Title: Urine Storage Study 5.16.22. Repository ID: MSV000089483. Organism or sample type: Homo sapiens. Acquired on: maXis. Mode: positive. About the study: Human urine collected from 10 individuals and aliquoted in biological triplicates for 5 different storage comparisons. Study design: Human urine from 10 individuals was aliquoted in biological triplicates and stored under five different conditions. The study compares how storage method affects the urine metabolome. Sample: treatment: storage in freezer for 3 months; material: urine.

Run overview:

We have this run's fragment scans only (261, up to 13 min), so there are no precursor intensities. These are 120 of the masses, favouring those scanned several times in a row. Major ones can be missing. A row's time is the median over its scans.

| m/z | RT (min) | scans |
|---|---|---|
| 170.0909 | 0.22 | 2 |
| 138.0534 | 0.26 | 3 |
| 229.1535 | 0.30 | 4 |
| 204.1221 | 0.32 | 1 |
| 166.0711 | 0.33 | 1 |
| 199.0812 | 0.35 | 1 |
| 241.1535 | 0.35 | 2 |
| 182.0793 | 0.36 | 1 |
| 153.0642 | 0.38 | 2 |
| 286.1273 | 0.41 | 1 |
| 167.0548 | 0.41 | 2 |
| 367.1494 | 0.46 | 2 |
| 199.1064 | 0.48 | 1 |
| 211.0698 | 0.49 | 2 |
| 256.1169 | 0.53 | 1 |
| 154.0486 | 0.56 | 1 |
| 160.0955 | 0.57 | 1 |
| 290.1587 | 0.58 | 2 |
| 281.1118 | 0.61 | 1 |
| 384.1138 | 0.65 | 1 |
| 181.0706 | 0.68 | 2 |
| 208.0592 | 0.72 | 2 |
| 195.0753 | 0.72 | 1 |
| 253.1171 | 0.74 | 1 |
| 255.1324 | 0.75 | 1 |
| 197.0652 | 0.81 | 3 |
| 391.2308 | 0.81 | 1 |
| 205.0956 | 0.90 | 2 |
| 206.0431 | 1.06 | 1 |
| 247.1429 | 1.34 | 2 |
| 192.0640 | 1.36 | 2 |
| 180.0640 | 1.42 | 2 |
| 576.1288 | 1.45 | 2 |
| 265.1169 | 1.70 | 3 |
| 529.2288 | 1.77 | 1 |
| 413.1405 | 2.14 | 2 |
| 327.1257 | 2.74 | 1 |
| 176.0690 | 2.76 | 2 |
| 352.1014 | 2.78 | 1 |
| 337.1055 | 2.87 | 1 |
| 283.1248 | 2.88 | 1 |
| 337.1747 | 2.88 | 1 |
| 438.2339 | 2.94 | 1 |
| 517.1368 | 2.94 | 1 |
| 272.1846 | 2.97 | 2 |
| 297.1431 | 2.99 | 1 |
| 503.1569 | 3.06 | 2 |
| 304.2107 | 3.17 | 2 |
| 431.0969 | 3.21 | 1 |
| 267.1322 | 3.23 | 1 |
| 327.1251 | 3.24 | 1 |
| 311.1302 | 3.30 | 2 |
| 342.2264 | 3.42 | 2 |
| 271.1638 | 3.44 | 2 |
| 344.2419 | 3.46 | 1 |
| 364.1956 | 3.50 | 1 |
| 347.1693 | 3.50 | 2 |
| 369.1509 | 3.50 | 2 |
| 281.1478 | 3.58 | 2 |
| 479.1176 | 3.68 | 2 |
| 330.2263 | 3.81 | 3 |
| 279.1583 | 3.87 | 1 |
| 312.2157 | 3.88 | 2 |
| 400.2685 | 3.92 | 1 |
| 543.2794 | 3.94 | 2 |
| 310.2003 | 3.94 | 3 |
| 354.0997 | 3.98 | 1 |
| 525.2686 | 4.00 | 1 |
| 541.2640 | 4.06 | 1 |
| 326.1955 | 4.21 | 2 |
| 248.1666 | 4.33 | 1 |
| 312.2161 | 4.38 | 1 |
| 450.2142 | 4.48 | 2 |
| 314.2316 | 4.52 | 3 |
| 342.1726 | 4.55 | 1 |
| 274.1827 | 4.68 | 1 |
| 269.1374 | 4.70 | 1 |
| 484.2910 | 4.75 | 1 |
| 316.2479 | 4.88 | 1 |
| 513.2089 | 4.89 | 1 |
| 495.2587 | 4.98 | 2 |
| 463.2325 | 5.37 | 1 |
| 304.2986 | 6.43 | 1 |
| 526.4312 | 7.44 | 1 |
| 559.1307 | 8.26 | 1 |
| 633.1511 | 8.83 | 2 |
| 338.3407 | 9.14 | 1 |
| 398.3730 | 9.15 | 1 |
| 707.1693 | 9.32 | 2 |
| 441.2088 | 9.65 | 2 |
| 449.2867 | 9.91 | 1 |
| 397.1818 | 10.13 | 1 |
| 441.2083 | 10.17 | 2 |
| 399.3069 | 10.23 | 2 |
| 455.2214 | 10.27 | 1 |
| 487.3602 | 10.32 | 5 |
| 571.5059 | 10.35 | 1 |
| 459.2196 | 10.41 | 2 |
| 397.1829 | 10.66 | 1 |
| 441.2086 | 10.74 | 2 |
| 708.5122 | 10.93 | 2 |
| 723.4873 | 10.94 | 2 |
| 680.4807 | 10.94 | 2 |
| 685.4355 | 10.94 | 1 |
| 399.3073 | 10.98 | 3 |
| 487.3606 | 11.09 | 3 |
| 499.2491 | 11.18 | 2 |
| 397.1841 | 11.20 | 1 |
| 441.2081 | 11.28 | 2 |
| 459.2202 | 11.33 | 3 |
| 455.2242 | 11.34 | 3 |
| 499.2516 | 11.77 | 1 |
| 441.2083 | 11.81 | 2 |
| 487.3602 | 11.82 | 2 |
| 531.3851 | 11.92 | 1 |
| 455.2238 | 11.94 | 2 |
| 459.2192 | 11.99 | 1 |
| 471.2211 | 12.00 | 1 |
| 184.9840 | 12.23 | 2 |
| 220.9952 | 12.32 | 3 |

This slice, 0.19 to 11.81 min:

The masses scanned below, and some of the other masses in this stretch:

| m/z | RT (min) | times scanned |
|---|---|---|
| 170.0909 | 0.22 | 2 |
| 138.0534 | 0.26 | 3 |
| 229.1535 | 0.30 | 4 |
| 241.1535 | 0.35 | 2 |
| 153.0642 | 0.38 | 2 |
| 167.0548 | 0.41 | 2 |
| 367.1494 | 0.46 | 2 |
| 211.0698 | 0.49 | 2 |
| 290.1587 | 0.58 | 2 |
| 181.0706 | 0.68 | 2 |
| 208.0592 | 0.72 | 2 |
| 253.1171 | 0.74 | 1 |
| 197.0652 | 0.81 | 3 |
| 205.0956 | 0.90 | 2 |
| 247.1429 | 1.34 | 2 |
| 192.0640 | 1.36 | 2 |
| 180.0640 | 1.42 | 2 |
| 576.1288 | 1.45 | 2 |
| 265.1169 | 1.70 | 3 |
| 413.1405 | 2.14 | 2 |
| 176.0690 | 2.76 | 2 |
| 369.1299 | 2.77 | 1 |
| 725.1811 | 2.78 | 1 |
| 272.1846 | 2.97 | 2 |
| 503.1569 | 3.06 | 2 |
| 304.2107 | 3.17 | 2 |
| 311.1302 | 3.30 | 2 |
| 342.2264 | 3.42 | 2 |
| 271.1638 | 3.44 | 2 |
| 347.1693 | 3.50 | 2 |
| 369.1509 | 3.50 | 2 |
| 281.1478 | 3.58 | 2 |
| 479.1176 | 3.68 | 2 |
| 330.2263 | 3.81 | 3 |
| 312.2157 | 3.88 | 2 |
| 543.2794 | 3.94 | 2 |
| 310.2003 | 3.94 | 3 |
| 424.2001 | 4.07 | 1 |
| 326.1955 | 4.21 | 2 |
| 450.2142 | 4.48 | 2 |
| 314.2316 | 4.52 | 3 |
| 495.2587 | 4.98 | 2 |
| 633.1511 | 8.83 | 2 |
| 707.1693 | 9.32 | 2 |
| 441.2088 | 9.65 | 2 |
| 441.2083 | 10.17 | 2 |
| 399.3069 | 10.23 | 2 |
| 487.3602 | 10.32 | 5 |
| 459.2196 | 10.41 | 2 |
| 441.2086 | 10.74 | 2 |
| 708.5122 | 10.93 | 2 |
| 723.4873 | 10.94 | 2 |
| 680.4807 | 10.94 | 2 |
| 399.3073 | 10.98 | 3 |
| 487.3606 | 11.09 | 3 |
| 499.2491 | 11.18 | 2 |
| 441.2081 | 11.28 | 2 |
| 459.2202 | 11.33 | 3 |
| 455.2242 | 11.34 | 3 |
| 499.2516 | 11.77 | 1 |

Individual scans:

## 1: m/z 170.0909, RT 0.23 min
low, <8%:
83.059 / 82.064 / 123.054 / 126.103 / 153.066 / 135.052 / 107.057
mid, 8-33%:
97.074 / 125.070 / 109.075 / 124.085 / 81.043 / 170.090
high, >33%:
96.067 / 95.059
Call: Level 2: 3-methylhistidine | C7H11N3O2 | [M+H]+ | Cn1cncc1CC(N)C(=O)O Could also be 1-Methyl-L-histidine (Cn1cnc(CC(N)C(=O)O)c1). Belongs to Carboxylic acids and derivatives.
Annotated peaks: 81.043: C4H5N2+ (C3H7NO2 lost) | 82.064: C5H8N+ (C2H4N2O2 lost) | 83.059: C4H7N2+ (C3H5NO2 lost) | 95.059: C5H7N2+ (C2H5NO2 lost) | 97.074: C5H9N2+ (C2H3NO2 lost) | 109.075: C6H9N2+ (CH3NO2 lost) | 125.070: C6H9N2O+ (CH3NO lost) | 153.066: C7H9N2O2+ (NH3 lost) | 170.090: C7H12N3O2+ precursor

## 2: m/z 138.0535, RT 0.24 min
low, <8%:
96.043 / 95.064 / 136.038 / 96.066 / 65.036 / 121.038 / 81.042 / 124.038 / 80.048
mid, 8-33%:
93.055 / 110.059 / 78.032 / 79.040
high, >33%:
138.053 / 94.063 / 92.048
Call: The ion is C7H8NO2+.
Annotated peaks: 78.032: C5H4N+ (C2H4O2 lost) | 92.048: C6H6N+ (CH2O2 lost) | 94.063: C6H8N+ (CO2 lost) | 96.043: C5H6NO+ (C2H2O lost) | 110.059: C6H8NO+ (CO lost) | 138.053: C7H8NO2+ precursor

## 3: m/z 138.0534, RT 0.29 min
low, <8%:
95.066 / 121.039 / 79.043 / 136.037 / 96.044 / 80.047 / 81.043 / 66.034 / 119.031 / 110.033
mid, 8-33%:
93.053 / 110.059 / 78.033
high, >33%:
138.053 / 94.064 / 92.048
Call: The ion is C7H8NO2+. Likely class: Pyridines and derivatives.
Annotated peaks: 66.034: C4H4N+ (C3H4O2 lost) | 78.033: C5H4N+ (C2H4O2 lost) | 92.048: C6H6N+ (CH2O2 lost) | 94.064: C6H8N+ (CO2 lost) | 96.044: C5H6NO+ (C2H2O lost) | 110.059: C6H8NO+ (CO lost) | 138.053: C7H8NO2+ precursor

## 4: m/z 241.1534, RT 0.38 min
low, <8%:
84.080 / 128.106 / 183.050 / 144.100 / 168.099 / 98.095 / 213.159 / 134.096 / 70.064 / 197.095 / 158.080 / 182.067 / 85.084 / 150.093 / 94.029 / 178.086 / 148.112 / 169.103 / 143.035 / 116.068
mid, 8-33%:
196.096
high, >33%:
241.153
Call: The ion is C12H21N2O3+.
Annotated peaks: 70.064: C4H8N+ | 84.080: C5H10N+ | 94.029: C5H4NO+ | 98.095: C6H12N+ | 128.106: C7H14NO+ | 134.096: C9H12N+ | 144.100: C7H14NO2+ (C5H7NO lost) | 158.080: C7H12NO3+ (C5H9N lost) | 168.099: C9H14NO2+ (C3H7NO lost) | 178.086: C10H12NO2+ | 196.096: C10H14NO3+ (C2H7N lost) | 213.159: C11H21N2O2+ (CO lost) | 241.153: C12H21N2O3+ precursor

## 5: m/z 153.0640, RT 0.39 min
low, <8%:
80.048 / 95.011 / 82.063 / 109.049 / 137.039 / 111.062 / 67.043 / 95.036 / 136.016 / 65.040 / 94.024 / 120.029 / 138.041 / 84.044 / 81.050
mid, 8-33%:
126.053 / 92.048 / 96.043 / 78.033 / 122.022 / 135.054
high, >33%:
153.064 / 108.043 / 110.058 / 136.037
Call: Formula C7H8N2O2, ion [M+H]+. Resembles N1-Methyl-2-pyridone-5-carboxamide (Cn1cc(C(=N)O)ccc1=O) but not peak for peak; possibly an isomer.
Annotated peaks: 78.033: C5H4N+ (C2H5NO2 lost) | 80.048: C5H6N+ (C2H3NO2 lost) | 82.063: C5H8N+ (C2HNO2 lost) | 84.044: C4H6NO+ (C3H3NO lost) | 92.048: C6H6N+ (CH3NO2 lost) | 108.043: C6H6NO+ (CH3NO lost) | 110.058: C6H8NO+ (HNCO lost) | 122.022: C6H4NO2+ (CH5N lost) | 135.054: C7H7N2O+ (H2O lost) | 136.037: C7H6NO2+ (NH3 lost) | 153.064: C7H9N2O2+ precursor

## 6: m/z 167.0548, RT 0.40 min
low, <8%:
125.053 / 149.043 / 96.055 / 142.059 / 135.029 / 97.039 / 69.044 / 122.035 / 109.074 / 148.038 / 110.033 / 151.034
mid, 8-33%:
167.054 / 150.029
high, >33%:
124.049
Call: Ion C6H7N4O2+, likely [M+H]+ of C6H6N4O2; structure open.
Ranked candidates for C6H6N4O2 [M+H]+: 7-methylxanthine, Cn1cnc2nc(O)nc(O)c21 (0.12) | Cn1c(O)nc(O)c2ncnc1-2 (in silico) (0.05) | not listed (0.83)
Annotated peaks: 96.055: C4H6N3+ (C2HNO2 lost) | 124.049: C5H6N3O+ (HNCO lost) | 149.043: C6H5N4O+ (H2O lost) | 150.029: C6H4N3O2+ (NH3 lost) | 167.054: C6H7N4O2+ precursor

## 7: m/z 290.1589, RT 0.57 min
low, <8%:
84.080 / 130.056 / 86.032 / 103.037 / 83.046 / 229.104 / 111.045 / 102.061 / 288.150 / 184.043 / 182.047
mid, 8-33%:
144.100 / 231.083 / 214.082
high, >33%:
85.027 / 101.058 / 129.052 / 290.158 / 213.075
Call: CAR 6:1;O2, C13H23NO6, [M+H]+; acylcarnitine by its class-specific fragments.
Annotated peaks: 84.080: C5H10N+ | 85.027: C4H5O2+ | 101.058: C5H9O2+ | 103.037: C4H7O3+ | 129.052: C6H9O3+ | 144.100: C7H14NO2+ | 213.075: C10H13O5+ | 229.104: C11H17O5+ (C2H7NO lost) | 231.083: C10H15O6+ (C3H9N lost) | 290.158: C13H24NO6+ precursor

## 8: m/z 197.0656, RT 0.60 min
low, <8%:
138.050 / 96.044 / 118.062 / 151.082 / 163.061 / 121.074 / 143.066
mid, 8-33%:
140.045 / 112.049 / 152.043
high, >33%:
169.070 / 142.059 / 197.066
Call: Ion C7H9N4O3+, likely [M+H]+ of C7H8N4O3; structure open.
Ranked candidates for C7H8N4O3 [M+H]+: 1,3-dimethyluric acid, Cn1c(=O)c2[nH]c(=O)[nH]c2n(C)c1=O (0.25) | 1,9-dimethyluric acid, Cn1c(=O)[nH]c2c([nH]c(=O)n2C)c1=O (0.06) | 6,8-dihydroxy-3,7-dimethylpurin-2-one, Cn1c(=O)[nH]c(=O)c2c1[nH]c(=O)n2C (0.06) | Cn1c(=O)[nH]c(=O)c2[nH]c(=O)n(C)c21 (0.05) | 1,7-dimethyluric acid, Cn1c(=O)[nH]c2[nH]c(=O)n(C)c2c1=O (0.04) | not listed (0.54)
Annotated peaks: 96.044: C5H6NO+ | 112.049: C4H6N3O+ (C3H3NO2 lost) | 140.045: C5H6N3O2+ (C2H3NO lost) | 142.059: C5H8N3O2+ (C2HNO lost) | 152.043: C6H6N3O2+ (CH3NO lost) | 169.070: C6H9N4O2+ (CO lost) | 197.066: C7H9N4O3+ precursor

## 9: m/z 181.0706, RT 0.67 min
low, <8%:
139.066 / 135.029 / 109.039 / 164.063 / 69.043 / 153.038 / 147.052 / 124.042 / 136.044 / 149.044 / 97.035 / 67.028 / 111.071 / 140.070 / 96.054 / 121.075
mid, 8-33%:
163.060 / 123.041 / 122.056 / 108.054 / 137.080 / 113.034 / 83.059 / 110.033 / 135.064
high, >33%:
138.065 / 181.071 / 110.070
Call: Theobromine, C7H8N4O2, [M+H]+, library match (level 2). SMILES Cn1cnc2c1c(=O)[nH]c(=O)n2C. Belongs to Organoheterocyclic compounds / Imidazopyrimidines.
Annotated peaks: 67.028: C3H3N2+ | 69.043: C3H5N2+ | 83.059: C4H7N2+ (C3H2N2O2 lost) | 108.054: C5H6N3+ (C2H3NO2 lost) | 109.039: C5H5N2O+ (C2H4N2O lost) | 110.070: C5H8N3+ (C2HNO2 lost) | 113.034: C4H5N2O2+ (C3H4N2 lost) | 135.064: C6H7N4+ (CH2O2 lost) | 137.080: C6H9N4+ (CO2 lost) | 138.065: C6H8N3O+ (HNCO lost) | 163.060: C7H7N4O+ (H2O lost) | 181.071: C7H9N4O2+ precursor

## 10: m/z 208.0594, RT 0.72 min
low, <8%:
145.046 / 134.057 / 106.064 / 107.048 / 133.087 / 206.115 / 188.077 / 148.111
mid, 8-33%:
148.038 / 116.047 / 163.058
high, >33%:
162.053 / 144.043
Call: Ion C10H10NO4+, likely [M+H]+ of C10H9NO4; structure open.
Ranked candidates for C10H9NO4 [M+H]+: 2-(7-hydroxy-2-oxo-1,3-dihydroindol-3-yl)acetic acid, O=C(O)CC1C(=O)Nc2c(O)cccc21 (0.14) | 2-(6-hydroxy-2-oxo-1,3-dihydroindol-3-yl)acetic acid, O=C(O)CC1C(=O)Nc2cc(O)ccc21 (0.05) | 2-(5-hydroxy-2-oxo-1,3-dihydroindol-3-yl)acetic acid, O=C(O)CC1C(=O)Nc2ccc(O)cc21 (in silico) (0.03) | not listed (0.78)
Annotated peaks: 116.047: C8H6N+ (C2H4O4 lost) | 144.043: C9H6NO+ (CH2O2 + H2O lost) | 148.038: C8H6NO2+ (C2H4O2 lost) | 162.053: C9H8NO2+ (CH2O2 lost)

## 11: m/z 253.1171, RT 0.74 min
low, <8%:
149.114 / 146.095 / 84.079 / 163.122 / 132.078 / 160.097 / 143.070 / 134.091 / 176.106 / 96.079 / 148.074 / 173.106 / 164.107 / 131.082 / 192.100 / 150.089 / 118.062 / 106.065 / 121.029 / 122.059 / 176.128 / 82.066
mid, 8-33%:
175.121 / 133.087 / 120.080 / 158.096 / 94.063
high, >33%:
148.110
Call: Tentative composition C12H17N2O4+.
Annotated peaks: 84.079: C5H10N+ | 94.063: C6H8N+ | 120.080: C8H10N+ | 132.078: C9H10N+ | 146.095: C10H12N+ | 148.110: C10H14N+ | 160.097: C7H14NO3+ (C5H3NO lost) | 163.122: C10H15N2+ (C2H2O4 lost) | 175.121: C11H15N2+ (CH2O4 lost) | 176.106: C11H14NO+ (CH3NO3 lost)

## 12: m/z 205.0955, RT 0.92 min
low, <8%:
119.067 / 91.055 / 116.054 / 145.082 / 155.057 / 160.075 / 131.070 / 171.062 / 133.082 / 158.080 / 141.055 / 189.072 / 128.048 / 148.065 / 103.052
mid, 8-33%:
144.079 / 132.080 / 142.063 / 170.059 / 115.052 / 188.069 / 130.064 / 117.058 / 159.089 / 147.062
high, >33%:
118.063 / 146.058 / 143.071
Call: Neutral formula C11H12N2O2 ([M+H]+); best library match Tryptophan, SMILES NC(Cc1c[nH]c2ccccc12)C(=O)O.
Annotated peaks: 115.052: C9H7+ (C2H6N2O2 lost) | 118.063: C8H8N+ (piece *c1c[nH]c2ccccc12) | 130.064: C9H8N+ indolylmethyl (quinolinium) | 132.080: C9H10N+ (piece *Cc1c[nH]c2ccccc12) | 142.063: C10H8N+ (CH5NO2 lost) | 144.079: C10H10N+ (CH3NO2 lost) | 146.058: C9H8NO+ (C2H5NO lost) | 159.089: C10H11N2+ tryptophan immonium | 170.059: C11H8NO+ (H2O + NH3 lost) | 188.069: C11H10NO2+ (NH3 lost)

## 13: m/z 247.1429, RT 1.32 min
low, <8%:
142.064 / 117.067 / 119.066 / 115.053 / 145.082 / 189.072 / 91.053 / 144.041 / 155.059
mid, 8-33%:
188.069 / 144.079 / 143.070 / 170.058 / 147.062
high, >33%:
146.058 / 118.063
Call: The ion is C14H19N2O2+. Likely class: Carboxylic acids and derivatives.
Annotated peaks: 118.063: C8H8N+ | 142.064: C10H8N+ | 144.079: C10H10N+ | 146.058: C9H8NO+ | 170.058: C11H8NO+ | 188.069: C11H10NO2+ (C3H9N lost)

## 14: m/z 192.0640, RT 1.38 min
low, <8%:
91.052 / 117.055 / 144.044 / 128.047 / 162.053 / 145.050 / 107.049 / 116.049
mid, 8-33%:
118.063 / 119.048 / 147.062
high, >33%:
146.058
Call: Level 2: 5-hydroxyindole-3-acetic acid | C10H9NO3 | [M+H]+ | O=C(O)Cc1c[nH]c2ccc(O)cc12.
Annotated peaks: 91.052: C7H7+ | 118.063: C8H8N+ (C2H2O3 lost) | 119.048: C8H7O+ (C2H3NO2 lost) | 146.058: C9H8NO+ (CH2O2 lost)

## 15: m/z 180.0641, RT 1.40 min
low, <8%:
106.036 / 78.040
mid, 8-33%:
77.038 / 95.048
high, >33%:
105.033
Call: The ion is C9H10NO3+. Likely class: Benzene and substituted derivatives.
Annotated peaks: 77.038: C6H5+ | 95.048: C6H7O+ (C3H3NO2 lost) | 105.033: C7H5O+ (C2H5NO2 lost)

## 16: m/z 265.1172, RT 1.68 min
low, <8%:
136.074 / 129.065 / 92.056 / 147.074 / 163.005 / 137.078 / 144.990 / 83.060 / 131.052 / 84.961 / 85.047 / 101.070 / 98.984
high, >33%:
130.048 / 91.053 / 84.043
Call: Neutral formula C13H16N2O4 ([M+H]+); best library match Phenylacetylglutamine, SMILES NC(=O)CCC(NC(=O)Cc1ccccc1)C(=O)O. (Organic acids and derivatives / Carboxylic acids and derivatives).
Annotated peaks: 83.060: C4H7N2+ | 84.043: C4H6NO+ | 91.053: C7H7+ benzyl/tropylium | 129.065: C5H9N2O2+ | 130.048: C5H8NO3+ (piece *C(CCC(N)=O)C(=O)O) | 136.074: C8H10NO+ (piece *NC(=O)Cc1ccccc1) | 147.074: C5H11N2O3+ (piece *NC(CCC(N)=O)C(=O)O)

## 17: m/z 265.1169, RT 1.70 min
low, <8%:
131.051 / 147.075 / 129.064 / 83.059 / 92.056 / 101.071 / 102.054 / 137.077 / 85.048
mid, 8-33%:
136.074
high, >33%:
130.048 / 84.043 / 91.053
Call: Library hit: Phenylacetylglutamine; C13H16N2O4; [M+H]+; NC(=O)CCC(NC(=O)Cc1ccccc1)C(=O)O.
Annotated peaks: 83.059: C4H7N2+ | 84.043: C4H6NO+ | 91.053: C7H7+ benzyl/tropylium | 101.071: C4H9N2O+ | 102.054: C4H8NO2+ | 129.064: C5H9N2O2+ | 130.048: C5H8NO3+ (piece *C(CCC(N)=O)C(=O)O) | 136.074: C8H10NO+ (piece *NC(=O)Cc1ccccc1) | 147.075: C5H11N2O3+ (piece *NC(CCC(N)=O)C(=O)O)

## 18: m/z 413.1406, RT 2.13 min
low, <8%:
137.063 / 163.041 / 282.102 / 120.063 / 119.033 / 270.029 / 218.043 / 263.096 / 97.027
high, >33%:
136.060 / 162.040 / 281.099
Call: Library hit: N6-Threonylcarbamoyladenosine; C15H20N6O8; [M+H]+; CC(O)C(NC(=O)Nc1ncnc2c1ncn2C1OC(CO)C(O)C1O)C(=O)O. Compound class: Nucleosides, nucleotides, and analogues / Purine nucleosides.
Annotated peaks: 162.040: C6H4N5O+

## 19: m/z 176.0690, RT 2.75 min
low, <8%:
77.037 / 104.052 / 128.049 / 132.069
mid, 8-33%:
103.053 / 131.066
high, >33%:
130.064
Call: The ion is C10H10NO2+. Likely class: Indoles and derivatives.
Annotated peaks: 103.053: C8H7+ (C2H3NO2 lost) | 130.064: C9H8N+ (CH2O2 lost)

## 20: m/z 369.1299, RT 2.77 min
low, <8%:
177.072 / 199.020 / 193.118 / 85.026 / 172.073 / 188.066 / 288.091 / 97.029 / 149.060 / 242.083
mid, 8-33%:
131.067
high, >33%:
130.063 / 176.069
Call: Ion C16H21N2O8+, likely [M+NH4]+ of C16H17NO8; structure open. A better scan would help confirm this.
Ranked candidates for C16H17NO8 [M+NH4]+: O=C(O)Cc1cn(C2OC(C(=O)O)C(O)C(O)C2O)c2ccccc12 (in silico) (0.09) | Indolylacetylglucuronide, O=C(Cc1c[nH]c2ccccc12)OC1OC(C(=O)O)C(O)C(O)C1O (0.04) | not listed (0.87)
Annotated peaks: 130.063: C9H8N+ | 176.069: C10H10NO2+

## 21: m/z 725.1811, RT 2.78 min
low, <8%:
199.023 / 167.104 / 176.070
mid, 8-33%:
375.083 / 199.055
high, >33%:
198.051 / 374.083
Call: Comes out with scan 20, and the two masses fit one molecule, C16H17NO8, as [M+NH4]+ there and [2M+Na]+ here. The ion is then C32H34N2NaO16+.
Annotated peaks: 167.104: C10H15O2+

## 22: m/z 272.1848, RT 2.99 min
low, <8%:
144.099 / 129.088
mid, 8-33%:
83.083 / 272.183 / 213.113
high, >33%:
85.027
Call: The ion is C14H26NO4+. Likely class: Fatty Acyls.
Annotated peaks: 85.027: C4H5O2+ | 129.088: C7H13O2+ | 144.099: C7H14NO2+ | 272.183: C14H26NO4+ precursor

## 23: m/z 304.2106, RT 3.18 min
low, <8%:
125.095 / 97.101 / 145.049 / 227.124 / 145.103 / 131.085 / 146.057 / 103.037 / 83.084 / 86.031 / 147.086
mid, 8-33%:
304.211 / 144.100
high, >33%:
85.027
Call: CAR 8:0;O, C15H29NO5, [M+H]+; acylcarnitine by its class-specific fragments.
Annotated peaks: 85.027: C4H5O2+ | 97.101: C7H13+ | 125.095: C8H13O+ | 144.100: C7H14NO2+ | 145.049: C6H9O4+ | 227.124: C12H19O4+ | 304.211: C15H30NO5+ precursor

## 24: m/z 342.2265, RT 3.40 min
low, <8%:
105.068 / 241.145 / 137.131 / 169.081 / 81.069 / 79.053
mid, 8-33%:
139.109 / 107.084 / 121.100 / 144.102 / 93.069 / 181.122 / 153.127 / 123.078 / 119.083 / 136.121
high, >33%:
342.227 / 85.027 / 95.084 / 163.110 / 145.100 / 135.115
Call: Lipid: CAR 11:2;O (C18H31NO5, [M+H]+).
Annotated peaks: 79.053: C6H7+ | 81.069: C6H9+ | 85.027: C4H5O2+ | 93.069: C7H9+ | 95.084: C7H11+ | 105.068: C8H9+ | 107.084: C8H11+ | 119.083: C9H11+ | 121.100: C9H13+ | 123.078: C8H11O+ | 135.115: C10H15+ | 137.131: C10H17+ | 139.109: C9H15O+ | 144.102: C7H14NO2+ | 145.100: C11H13+ | 163.110: C11H15O+ | 181.122: C11H17O2+ | 342.227: C18H32NO5+ precursor

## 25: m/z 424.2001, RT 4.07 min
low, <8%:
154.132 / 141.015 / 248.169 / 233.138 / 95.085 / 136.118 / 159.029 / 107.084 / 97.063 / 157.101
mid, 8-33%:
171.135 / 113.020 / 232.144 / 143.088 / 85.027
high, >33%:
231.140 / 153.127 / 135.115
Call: By mass alone: 153.127 C10H17O+, 95.085 C7H11+.

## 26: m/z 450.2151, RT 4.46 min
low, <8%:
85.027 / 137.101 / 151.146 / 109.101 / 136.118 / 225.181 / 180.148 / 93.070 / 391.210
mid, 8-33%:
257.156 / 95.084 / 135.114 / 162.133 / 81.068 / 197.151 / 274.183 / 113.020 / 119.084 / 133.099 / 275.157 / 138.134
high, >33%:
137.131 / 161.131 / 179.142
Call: Ion C24H28N5O4+, likely [M+H]+ of C24H27N5O4; structure open. A better scan would help confirm this.
Ranked candidates for C24H27N5O4 [M+H]+: CC(=O)CCC(=O)N(Cc1ccc(-c2ccccc2-c2nn[nH]n2)cc1)C(C(=O)O)C(C)C (0.15) | not listed (0.85)
Annotated peaks: 81.068: C6H9+ | 85.027: C4H5O2+ | 93.070: C7H9+ | 95.084: C7H11+ | 109.101: C8H13+ | 119.084: C9H11+ | 133.099: C10H13+ | 135.114: C10H15+ | 137.131: C10H17+ | 151.146: C11H19+ | 161.131: C12H17+ | 179.142: C12H19O+ | 197.151: C12H21O2+ | 257.156: C11H21N4O3+ | 391.210: C23H27N4O2+ (CHNO2 lost)

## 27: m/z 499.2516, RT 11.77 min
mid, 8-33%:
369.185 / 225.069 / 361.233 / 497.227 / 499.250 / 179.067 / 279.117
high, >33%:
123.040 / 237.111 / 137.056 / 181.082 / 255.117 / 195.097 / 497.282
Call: Tentative formulas, best first: C23H40NaO10+, score 0.09.

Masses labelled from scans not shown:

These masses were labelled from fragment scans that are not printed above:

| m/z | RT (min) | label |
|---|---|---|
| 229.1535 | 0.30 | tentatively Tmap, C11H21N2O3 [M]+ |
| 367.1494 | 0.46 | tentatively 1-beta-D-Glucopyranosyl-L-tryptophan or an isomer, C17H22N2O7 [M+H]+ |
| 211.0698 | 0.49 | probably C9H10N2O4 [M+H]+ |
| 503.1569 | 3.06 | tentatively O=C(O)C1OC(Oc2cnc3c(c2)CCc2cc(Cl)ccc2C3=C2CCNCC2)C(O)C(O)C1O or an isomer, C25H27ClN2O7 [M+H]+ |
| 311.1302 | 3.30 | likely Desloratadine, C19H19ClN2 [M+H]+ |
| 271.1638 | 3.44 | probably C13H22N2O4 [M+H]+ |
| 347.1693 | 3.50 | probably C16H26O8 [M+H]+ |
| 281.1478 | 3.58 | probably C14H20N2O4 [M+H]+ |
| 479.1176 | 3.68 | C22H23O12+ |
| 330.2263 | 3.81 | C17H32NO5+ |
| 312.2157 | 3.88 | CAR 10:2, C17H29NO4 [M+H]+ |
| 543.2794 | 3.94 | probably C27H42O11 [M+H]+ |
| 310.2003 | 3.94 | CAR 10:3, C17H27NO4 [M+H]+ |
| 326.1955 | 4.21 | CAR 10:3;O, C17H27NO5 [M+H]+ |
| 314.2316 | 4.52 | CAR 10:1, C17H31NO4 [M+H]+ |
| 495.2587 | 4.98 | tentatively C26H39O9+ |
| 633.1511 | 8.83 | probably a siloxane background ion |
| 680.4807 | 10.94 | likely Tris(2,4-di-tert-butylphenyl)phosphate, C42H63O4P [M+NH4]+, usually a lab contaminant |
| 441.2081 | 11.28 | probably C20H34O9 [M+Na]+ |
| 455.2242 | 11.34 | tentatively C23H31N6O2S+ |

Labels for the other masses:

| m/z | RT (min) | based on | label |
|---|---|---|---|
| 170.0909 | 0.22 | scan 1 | putatively 3-methylhistidine or an isomer, C7H11N3O2 [M+H]+ |
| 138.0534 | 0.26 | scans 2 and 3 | C7H8NO2+ |
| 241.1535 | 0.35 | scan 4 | C12H21N2O3+ |
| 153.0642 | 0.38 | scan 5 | tentatively N1-Methyl-2-pyridone-5-carboxamide or an isomer, C7H8N2O2 [M+H]+ |
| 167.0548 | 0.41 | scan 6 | probably C6H6N4O2 [M+H]+ |
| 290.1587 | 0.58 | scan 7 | CAR 6:1;O2, C13H23NO6 [M+H]+ |
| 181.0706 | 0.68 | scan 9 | putatively Theobromine, C7H8N4O2 [M+H]+ |
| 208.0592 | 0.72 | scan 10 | probably C10H9NO4 [M+H]+ |
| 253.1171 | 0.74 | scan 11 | tentatively C12H17N2O4+ |
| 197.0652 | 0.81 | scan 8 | probably C7H8N4O3 [M+H]+ |
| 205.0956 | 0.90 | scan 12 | putatively Tryptophan, C11H12N2O2 [M+H]+ |
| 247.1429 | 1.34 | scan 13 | C14H19N2O2+ |
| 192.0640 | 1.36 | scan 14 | putatively 5-hydroxyindole-3-acetic acid, C10H9NO3 [M+H]+ |
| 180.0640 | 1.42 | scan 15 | C9H10NO3+ |
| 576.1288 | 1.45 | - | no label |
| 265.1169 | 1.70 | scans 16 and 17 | putatively Phenylacetylglutamine, C13H16N2O4 [M+H]+ |
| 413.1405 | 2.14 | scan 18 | putatively N6-Threonylcarbamoyladenosine, C15H20N6O8 [M+H]+ |
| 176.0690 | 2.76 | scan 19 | C10H10NO2+ |
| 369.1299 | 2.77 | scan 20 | probably C16H17NO8 [M+NH4]+ |
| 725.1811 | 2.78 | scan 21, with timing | probably [2M+Na]+ of the molecule that gives 369.1299 (C16H17NO8) |
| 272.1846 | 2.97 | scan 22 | C14H26NO4+ |
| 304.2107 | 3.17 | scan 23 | CAR 8:0;O, C15H29NO5 [M+H]+ |
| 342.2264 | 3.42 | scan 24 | CAR 11:2;O, C18H31NO5 [M+H]+ |
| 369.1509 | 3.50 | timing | probably [M+Na]+ of the molecule that gives 347.1693 (C16H26O8) |
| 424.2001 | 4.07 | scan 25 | no label |
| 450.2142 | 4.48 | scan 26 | probably C24H27N5O4 [M+H]+ |
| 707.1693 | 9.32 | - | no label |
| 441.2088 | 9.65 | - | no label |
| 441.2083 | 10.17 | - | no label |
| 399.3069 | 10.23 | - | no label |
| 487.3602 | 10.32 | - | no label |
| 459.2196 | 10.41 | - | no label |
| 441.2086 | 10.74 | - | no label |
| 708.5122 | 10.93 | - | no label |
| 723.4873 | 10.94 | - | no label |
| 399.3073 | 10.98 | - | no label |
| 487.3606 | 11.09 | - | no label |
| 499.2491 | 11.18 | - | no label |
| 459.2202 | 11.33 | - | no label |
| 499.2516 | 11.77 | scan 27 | no label |

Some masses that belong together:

- At 2.77 min, 2 masses probably come from one molecule, C16H17NO8: 369.1299 [M+NH4]+ and 725.1811 [2M+Na]+.
- At 3.50 min, 2 masses probably come from one molecule, C16H26O8: 347.1693 [M+H]+ and 369.1509 [M+Na]+.